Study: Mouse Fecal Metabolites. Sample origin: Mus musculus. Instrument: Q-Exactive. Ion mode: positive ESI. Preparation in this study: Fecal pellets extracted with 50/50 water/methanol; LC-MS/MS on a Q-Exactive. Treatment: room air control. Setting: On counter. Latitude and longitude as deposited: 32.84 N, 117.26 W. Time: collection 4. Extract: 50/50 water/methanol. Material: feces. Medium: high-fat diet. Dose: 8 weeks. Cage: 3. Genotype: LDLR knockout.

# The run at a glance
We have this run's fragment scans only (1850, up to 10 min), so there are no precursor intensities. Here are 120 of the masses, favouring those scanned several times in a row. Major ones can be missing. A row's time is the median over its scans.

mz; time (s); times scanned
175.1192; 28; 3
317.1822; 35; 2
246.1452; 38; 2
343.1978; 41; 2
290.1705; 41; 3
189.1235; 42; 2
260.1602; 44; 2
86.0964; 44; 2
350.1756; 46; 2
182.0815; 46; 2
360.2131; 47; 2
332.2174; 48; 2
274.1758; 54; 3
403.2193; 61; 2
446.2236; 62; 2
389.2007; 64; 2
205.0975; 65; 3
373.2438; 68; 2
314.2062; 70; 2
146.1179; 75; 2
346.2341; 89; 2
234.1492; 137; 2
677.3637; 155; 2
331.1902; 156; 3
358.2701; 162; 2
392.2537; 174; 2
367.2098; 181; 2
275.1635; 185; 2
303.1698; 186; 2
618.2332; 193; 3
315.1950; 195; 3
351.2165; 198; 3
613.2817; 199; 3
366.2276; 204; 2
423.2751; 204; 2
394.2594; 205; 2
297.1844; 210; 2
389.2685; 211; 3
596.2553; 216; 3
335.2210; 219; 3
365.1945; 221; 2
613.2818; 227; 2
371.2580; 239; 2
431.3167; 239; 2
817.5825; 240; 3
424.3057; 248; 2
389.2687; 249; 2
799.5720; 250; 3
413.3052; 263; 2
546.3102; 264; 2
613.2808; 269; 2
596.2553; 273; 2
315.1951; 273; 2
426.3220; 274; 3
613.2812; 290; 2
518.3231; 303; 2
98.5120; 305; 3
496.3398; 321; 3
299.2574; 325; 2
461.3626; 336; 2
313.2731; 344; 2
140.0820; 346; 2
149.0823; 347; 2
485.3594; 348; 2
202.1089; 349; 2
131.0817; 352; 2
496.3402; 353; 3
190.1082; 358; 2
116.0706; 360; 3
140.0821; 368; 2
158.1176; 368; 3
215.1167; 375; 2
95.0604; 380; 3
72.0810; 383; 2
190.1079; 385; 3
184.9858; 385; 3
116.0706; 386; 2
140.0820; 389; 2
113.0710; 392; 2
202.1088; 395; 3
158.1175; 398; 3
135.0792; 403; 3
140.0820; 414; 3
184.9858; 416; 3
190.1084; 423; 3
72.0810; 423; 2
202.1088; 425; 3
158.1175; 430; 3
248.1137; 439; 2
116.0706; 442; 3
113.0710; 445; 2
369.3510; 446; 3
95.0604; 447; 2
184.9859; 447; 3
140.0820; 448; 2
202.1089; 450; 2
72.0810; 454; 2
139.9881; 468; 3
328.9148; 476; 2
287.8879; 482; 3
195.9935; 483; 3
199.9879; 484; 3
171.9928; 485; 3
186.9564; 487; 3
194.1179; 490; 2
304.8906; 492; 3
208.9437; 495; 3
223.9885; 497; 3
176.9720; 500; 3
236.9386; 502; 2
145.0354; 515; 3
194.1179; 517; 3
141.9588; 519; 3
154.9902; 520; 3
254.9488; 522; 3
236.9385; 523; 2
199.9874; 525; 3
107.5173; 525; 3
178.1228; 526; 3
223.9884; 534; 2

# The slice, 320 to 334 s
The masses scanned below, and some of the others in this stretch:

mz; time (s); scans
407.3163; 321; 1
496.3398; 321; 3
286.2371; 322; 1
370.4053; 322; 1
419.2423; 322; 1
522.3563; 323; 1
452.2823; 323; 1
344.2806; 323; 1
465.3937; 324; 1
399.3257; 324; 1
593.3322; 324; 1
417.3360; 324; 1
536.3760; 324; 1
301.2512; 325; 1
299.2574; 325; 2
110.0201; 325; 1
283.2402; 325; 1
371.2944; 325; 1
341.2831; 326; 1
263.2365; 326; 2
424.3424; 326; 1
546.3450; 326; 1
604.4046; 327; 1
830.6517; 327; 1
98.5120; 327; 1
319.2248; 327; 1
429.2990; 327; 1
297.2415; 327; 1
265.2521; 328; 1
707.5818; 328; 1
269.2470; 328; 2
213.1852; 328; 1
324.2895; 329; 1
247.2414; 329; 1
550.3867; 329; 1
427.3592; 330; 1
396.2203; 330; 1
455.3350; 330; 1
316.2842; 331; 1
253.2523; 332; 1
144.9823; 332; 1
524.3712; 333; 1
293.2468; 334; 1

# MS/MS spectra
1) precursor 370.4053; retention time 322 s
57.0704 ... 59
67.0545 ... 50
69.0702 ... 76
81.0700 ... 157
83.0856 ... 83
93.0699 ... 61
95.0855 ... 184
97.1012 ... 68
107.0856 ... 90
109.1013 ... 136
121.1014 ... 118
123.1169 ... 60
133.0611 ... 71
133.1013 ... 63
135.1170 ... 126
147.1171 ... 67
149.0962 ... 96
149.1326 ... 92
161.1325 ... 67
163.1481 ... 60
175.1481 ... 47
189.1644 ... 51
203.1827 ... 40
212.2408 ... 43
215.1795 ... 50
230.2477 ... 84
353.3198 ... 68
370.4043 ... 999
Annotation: Candidate ion formulas, none certain: C24H52NO+, score 0.49. Low-mass fragments fit 135.1170 C10H15+, 121.1014 C9H13+, 109.1013 C8H13+, 95.0855 C7H11+, 81.0700 C6H9+.

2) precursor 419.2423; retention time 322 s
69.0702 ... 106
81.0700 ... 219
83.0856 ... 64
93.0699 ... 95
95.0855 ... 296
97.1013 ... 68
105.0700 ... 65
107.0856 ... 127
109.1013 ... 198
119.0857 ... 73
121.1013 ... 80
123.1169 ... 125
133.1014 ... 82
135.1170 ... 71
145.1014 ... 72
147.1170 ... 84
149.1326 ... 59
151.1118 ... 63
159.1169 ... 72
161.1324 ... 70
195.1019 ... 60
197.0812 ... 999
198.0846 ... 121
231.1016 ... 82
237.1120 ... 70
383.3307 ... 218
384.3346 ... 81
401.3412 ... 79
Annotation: Likely formula C24H34O6 ([M+H]+, ion C24H35O6+). Estimated probability 0.73. Class: Prenol lipids.

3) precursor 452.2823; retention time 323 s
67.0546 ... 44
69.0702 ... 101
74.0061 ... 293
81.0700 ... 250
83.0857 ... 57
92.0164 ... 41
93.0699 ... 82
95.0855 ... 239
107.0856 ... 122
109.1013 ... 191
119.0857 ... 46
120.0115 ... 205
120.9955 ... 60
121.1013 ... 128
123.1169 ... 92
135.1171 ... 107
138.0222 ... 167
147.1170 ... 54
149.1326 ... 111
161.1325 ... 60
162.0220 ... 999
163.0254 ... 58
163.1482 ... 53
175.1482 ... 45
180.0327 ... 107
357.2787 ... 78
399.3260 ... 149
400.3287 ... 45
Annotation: Tentatively CC(=O)NC(CS(=O)CC=C(C)CCC=C(C)CCC=C(C)CCC=C(C)C)C(=O)O (C25H41NO4S, [M+H]+). Estimated probability 0.51.
Candidates for C25H41NO4S [M+H]+, with the chance of each:
0.51 CC(=O)NC(CS(=O)CC=C(C)CCC=C(C)CCC=C(C)CCC=C(C)C)C(=O)O
0.49 other

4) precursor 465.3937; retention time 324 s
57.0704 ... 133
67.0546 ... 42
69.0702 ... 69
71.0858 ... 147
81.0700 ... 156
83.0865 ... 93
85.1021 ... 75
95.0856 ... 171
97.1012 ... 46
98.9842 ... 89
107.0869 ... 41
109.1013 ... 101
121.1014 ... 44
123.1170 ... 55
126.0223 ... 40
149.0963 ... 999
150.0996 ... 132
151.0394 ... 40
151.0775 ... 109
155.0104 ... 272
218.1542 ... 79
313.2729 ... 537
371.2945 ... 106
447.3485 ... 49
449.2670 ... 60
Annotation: Candidate ion formulas, none certain: C29H53O4+, score 0.48. Low-mass fragments fit 109.1013 C8H13+, 95.0856 C7H11+, 81.0700 C6H9+, 71.0858 C5H11+, 57.0704 C4H9+.

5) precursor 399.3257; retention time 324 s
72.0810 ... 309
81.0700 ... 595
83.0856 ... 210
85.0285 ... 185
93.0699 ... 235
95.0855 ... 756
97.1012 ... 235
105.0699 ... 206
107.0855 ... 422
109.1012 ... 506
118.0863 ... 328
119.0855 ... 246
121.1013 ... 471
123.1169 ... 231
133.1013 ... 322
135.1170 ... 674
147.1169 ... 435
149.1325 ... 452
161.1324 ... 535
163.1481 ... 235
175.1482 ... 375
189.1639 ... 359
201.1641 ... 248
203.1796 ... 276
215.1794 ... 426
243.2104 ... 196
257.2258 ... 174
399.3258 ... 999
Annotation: Likely formula C27H46O4 ([M+H-2H2O]+, ion C27H43O2+). Estimated probability 0.74. Class: Steroids and steroid derivatives.
Candidates, with the chance of each:
0.21 3beta,7beta-Dihydroxy-5beta-cholestan-26-oic acid, CC(CCCC(C)C1CCC2C3C(O)CC4CC(O)CCC4(C)C3CCC12C)C(=O)O as [M+H-2H2O]+
0.20 3-hydroxy-5-cholestenoic acid, CC(CCCC(C)C1CCC2C3CC=C4CC(O)CCC4(C)C3CCC12C)C(=O)O as [M+H-H2O]+
0.59 other

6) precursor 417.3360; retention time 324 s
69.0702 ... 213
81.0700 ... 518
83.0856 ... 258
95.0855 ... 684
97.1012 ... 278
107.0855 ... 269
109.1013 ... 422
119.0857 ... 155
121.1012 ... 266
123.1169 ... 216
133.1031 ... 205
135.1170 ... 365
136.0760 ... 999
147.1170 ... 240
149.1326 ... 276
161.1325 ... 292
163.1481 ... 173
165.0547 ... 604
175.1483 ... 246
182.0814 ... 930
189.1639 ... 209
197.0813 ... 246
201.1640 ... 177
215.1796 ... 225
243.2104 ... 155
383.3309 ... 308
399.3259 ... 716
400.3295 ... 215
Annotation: Comes out with scan 5, and the two masses fit one molecule, C27H46O4, as [M+H-2H2O]+ there and [M+H-H2O]+ here. The ion is then C27H45O3+.
Candidates, with the chance of each:
0.07 Calcitriol, C=C1C(=CC=C2CCCC3(C)C2CCC3C(C)CCCC(C)(C)O)CC(O)CC1O as [M+H]+
0.06 3-hydroxy-5-cholestenoic acid, CC(CCCC(C)C1CCC2C3CC=C4CC(O)CCC4(C)C3CCC12C)C(=O)O as [M+H]+
0.03 CC(CCC(O)C(C)C(=O)O)C1CCC2C3CCC4CC(O)CCC4(C)C3CCC12C as [M+H-H2O]+
0.84 other

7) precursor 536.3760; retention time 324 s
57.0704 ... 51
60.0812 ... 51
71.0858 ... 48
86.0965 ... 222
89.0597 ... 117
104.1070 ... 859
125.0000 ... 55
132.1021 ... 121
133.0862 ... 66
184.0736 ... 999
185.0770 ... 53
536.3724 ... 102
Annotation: Candidate ion formulas, none certain: C34H50NO4+, score 0.13. Low-mass fragments fit 104.1070 C5H14NO+, 89.0597 C4H9O2+, 86.0965 C5H12N+, 60.0812 C3H10N+, 57.0704 C4H9+.

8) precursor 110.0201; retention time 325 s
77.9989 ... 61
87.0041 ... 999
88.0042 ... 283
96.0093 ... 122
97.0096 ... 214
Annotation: Reads as inorganic or metal-containing ion. This scan alone may not settle the call. Estimated probability 0.89.

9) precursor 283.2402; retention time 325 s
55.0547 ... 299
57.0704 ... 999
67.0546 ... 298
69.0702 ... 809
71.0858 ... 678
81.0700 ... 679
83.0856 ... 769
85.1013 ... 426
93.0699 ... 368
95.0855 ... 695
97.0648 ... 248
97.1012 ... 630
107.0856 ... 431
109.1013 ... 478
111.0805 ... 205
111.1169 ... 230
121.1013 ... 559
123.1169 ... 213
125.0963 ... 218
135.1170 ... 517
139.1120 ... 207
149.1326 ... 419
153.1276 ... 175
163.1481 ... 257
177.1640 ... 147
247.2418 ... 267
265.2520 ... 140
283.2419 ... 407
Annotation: Candidate ion formulas, none certain: C21H31+, score 0.39. Low-mass fragments fit 95.0855 C7H11+, 83.0856 C6H11+, 81.0700 C6H9+, 69.0702 C5H9+, 57.0704 C4H9+.

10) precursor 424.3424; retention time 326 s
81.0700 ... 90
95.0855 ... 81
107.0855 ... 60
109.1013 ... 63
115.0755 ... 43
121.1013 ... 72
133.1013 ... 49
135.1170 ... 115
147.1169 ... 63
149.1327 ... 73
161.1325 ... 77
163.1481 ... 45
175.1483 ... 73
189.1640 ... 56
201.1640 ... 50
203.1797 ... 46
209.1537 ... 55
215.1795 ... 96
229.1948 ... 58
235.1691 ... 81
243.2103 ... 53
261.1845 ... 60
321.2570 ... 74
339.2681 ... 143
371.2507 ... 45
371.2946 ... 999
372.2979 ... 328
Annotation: Likely Methyl Deoxycholate, COC(=O)CCC(C)C1CCC2C3CCC4CC(O)CCC4(C)C3CC(O)C12C or a close isomer (C25H42O4, [M+NH4]+). Estimated probability 0.88. Class: Steroids and steroid derivatives.
Candidates for C25H42O4 [M+NH4]+, with the chance of each:
0.39 Methyl Deoxycholate, COC(=O)CCC(C)C1CCC2C3CCC4CC(O)CCC4(C)C3CC(O)C12C
0.08 COC(=O)CCC(C)C1CCC2C3C(O)CC4CC(O)CCC4(C)C3CCC12C
0.04 COC(=O)CCC(C)C1CCC2C3CC(O)C4CC(O)CCC4(C)C3CCC12C
0.03 COC(=O)CCC(C)C1CCC2C3CCC4CC(O)CCC4(C)C3C(O)CC12C
0.46 other

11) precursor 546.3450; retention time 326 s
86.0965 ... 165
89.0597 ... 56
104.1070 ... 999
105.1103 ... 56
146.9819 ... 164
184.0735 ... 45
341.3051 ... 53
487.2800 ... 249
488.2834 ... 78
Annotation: Low-mass fragments fit 104.1070 C5H14NO+, 89.0597 C4H9O2+, 86.0965 C5H12N+.

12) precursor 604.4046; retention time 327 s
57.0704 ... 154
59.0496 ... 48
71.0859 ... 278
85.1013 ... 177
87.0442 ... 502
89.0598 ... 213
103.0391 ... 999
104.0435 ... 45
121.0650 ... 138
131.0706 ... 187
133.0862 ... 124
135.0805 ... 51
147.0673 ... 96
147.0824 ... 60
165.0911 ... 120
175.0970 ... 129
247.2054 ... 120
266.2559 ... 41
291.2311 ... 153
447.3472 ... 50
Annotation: [M+NH4]+ of C31H54O10; a weak lead is CCCCCCCCCc1ccc(OCCOCCOCCOCCOCCOCCOCCOCC(=O)O)cc1 or something close to it. Estimated probability 0.52. Class: Phenol ethers.
Candidates for C31H54O10 [M+NH4]+, with the chance of each:
0.39 CCCCCCCCCc1ccc(OCCOCCOCCOCCOCCOCCOCCOCC(=O)O)cc1
0.05 CCC(C)CCC(CC)c1ccc(OCCOCCOCCOCCOCCOCCOCCOCC(=O)O)cc1
0.03 CCCCCCC(C)(C)c1ccc(OCCOCCOCCOCCOCCOCCOCCOCC(=O)O)cc1 (in silico)
0.53 other

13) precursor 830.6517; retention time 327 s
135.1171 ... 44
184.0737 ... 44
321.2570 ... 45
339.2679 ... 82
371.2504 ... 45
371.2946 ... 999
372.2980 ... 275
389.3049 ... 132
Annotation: Elutes with scan 10, and together they fit one molecule, C25H42O4, as [M+NH4]+ there and [2M+NH4]+ here. The ion is then C50H88NO8+.

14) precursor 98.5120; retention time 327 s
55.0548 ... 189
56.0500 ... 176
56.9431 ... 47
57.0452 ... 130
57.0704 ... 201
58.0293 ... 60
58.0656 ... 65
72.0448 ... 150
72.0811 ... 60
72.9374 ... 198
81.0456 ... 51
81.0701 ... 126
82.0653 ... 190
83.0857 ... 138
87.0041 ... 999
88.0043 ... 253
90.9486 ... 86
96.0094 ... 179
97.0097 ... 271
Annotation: No confident match or formula.

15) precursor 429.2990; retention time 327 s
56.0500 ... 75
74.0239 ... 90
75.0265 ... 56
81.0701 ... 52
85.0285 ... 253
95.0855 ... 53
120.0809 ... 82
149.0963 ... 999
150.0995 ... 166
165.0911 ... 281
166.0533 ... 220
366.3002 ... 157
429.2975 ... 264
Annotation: Appears at about the same time as scan 10, and together they fit one molecule, C25H42O4, as [M+NH4]+ there and [M+Na]+ here. Likely Methyl Deoxycholate, COC(=O)CCC(C)C1CCC2C3CCC4CC(O)CCC4(C)C3CC(O)C12C or a close isomer (C25H42O4, [M+Na]+). Estimated probability 0.80. Class: Steroids and steroid derivatives. Another ion of the same compound would help confirm this.

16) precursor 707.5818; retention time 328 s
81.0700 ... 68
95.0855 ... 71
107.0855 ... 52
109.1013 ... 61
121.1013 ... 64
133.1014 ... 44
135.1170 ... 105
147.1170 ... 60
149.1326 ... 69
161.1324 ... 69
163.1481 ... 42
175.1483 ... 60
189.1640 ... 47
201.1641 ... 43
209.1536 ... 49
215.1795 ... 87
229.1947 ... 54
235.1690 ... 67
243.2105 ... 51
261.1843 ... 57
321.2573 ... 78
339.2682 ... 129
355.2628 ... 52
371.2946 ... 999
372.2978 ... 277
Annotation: Candidate ion formulas, none certain: C43H79O7+, score 0.64. If right, neutral C43H78O7, [M+H]+. Low-mass fragments fit 161.1324 C12H17+, 149.1326 C11H17+, 135.1170 C10H15+, 95.0855 C7H11+, 81.0700 C6H9+.

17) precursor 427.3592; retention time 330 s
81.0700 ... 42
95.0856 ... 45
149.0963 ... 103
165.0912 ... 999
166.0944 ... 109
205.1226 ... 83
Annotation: Likely formula C29H46O2 ([M+H]+, ion C29H47O2+). Estimated probability 0.71. Class: Prenol lipids.
Candidates for C29H46O2 [M+H]+, with the chance of each:
0.46 CC(C)=CCCC(C)=CCCC(C)CCCC1(C)CCc2c(C)c(O)c(C)c(C)c2O1
0.06 CC(C)=CCCC(C)=CCCC(C)=CCCC(C)CCc1c(C)c(O)c(C)c(C)c1O
0.48 other

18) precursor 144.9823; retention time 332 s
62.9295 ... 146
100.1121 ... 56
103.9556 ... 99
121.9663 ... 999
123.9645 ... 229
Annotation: Reads as inorganic or metal-containing ion. Estimated probability 0.80.

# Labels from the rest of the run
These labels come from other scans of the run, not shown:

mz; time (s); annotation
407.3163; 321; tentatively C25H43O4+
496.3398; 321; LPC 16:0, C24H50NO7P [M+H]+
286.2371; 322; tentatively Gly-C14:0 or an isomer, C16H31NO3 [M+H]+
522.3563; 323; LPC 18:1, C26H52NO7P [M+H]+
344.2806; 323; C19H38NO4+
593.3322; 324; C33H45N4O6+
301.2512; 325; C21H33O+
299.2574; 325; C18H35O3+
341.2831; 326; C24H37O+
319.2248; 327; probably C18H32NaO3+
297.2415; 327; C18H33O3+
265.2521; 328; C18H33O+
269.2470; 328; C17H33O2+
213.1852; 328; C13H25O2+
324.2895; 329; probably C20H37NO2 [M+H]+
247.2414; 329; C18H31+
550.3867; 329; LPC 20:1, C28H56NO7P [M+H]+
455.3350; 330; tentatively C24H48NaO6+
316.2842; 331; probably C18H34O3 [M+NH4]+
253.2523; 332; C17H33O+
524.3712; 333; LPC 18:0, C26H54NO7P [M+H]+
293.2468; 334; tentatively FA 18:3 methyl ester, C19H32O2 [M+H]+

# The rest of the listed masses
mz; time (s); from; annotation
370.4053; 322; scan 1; unlabelled
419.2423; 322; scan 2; probably C24H34O6 [M+H]+
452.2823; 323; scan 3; tentatively CC(=O)NC(CS(=O)CC=C(C)CCC=C(C)CCC=C(C)CCC=C(C)C)C(=O)O, C25H41NO4S [M+H]+
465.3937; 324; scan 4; unlabelled
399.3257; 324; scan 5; probably C27H46O4 [M+H-2H2O]+
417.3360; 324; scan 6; C27H45O3+
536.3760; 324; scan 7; unlabelled
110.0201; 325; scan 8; probably an inorganic or metal-containing ion
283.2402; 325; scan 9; unlabelled
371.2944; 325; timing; probably [M+H-2H2O]+ of the molecule that gives 424.3424 (likely Methyl Deoxycholate or an isomer)
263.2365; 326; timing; probably [M+H-2H2O]+ of the molecule that gives 316.2842 (C18H34O3)
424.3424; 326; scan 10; likely Methyl Deoxycholate or an isomer, C25H42O4 [M+NH4]+
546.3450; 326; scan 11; unlabelled
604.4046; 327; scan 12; tentatively CCCCCCCCCc1ccc(OCCOCCOCCOCCOCCOCCOCCOCC(=O)O)cc1 or an isomer, C31H54O10 [M+NH4]+, usually a lab contaminant
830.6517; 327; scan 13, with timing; probably [2M+NH4]+ of the molecule that gives 424.3424 (likely Methyl Deoxycholate or an isomer)
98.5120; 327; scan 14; unlabelled
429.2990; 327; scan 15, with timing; probably [M+Na]+ of the molecule that gives 424.3424 (likely Methyl Deoxycholate or an isomer)
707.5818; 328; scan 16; unlabelled
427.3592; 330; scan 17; probably C29H46O2 [M+H]+
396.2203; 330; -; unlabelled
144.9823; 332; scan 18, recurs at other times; probably an inorganic or metal-containing ion (perhaps background, or a peak's tail)

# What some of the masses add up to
- At 326 s, 4 masses probably come from one molecule, likely Methyl Deoxycholate or an isomer (C25H42O4): 424.3424 [M+NH4]+, 429.2990 [M+Na]+, 371.2944 [M+H-2H2O]+ and 830.6517 [2M+NH4]+.
- At 331 s, 2 masses probably come from one molecule, C18H34O3: 316.2842 [M+NH4]+ and 263.2365 [M+H-2H2O]+.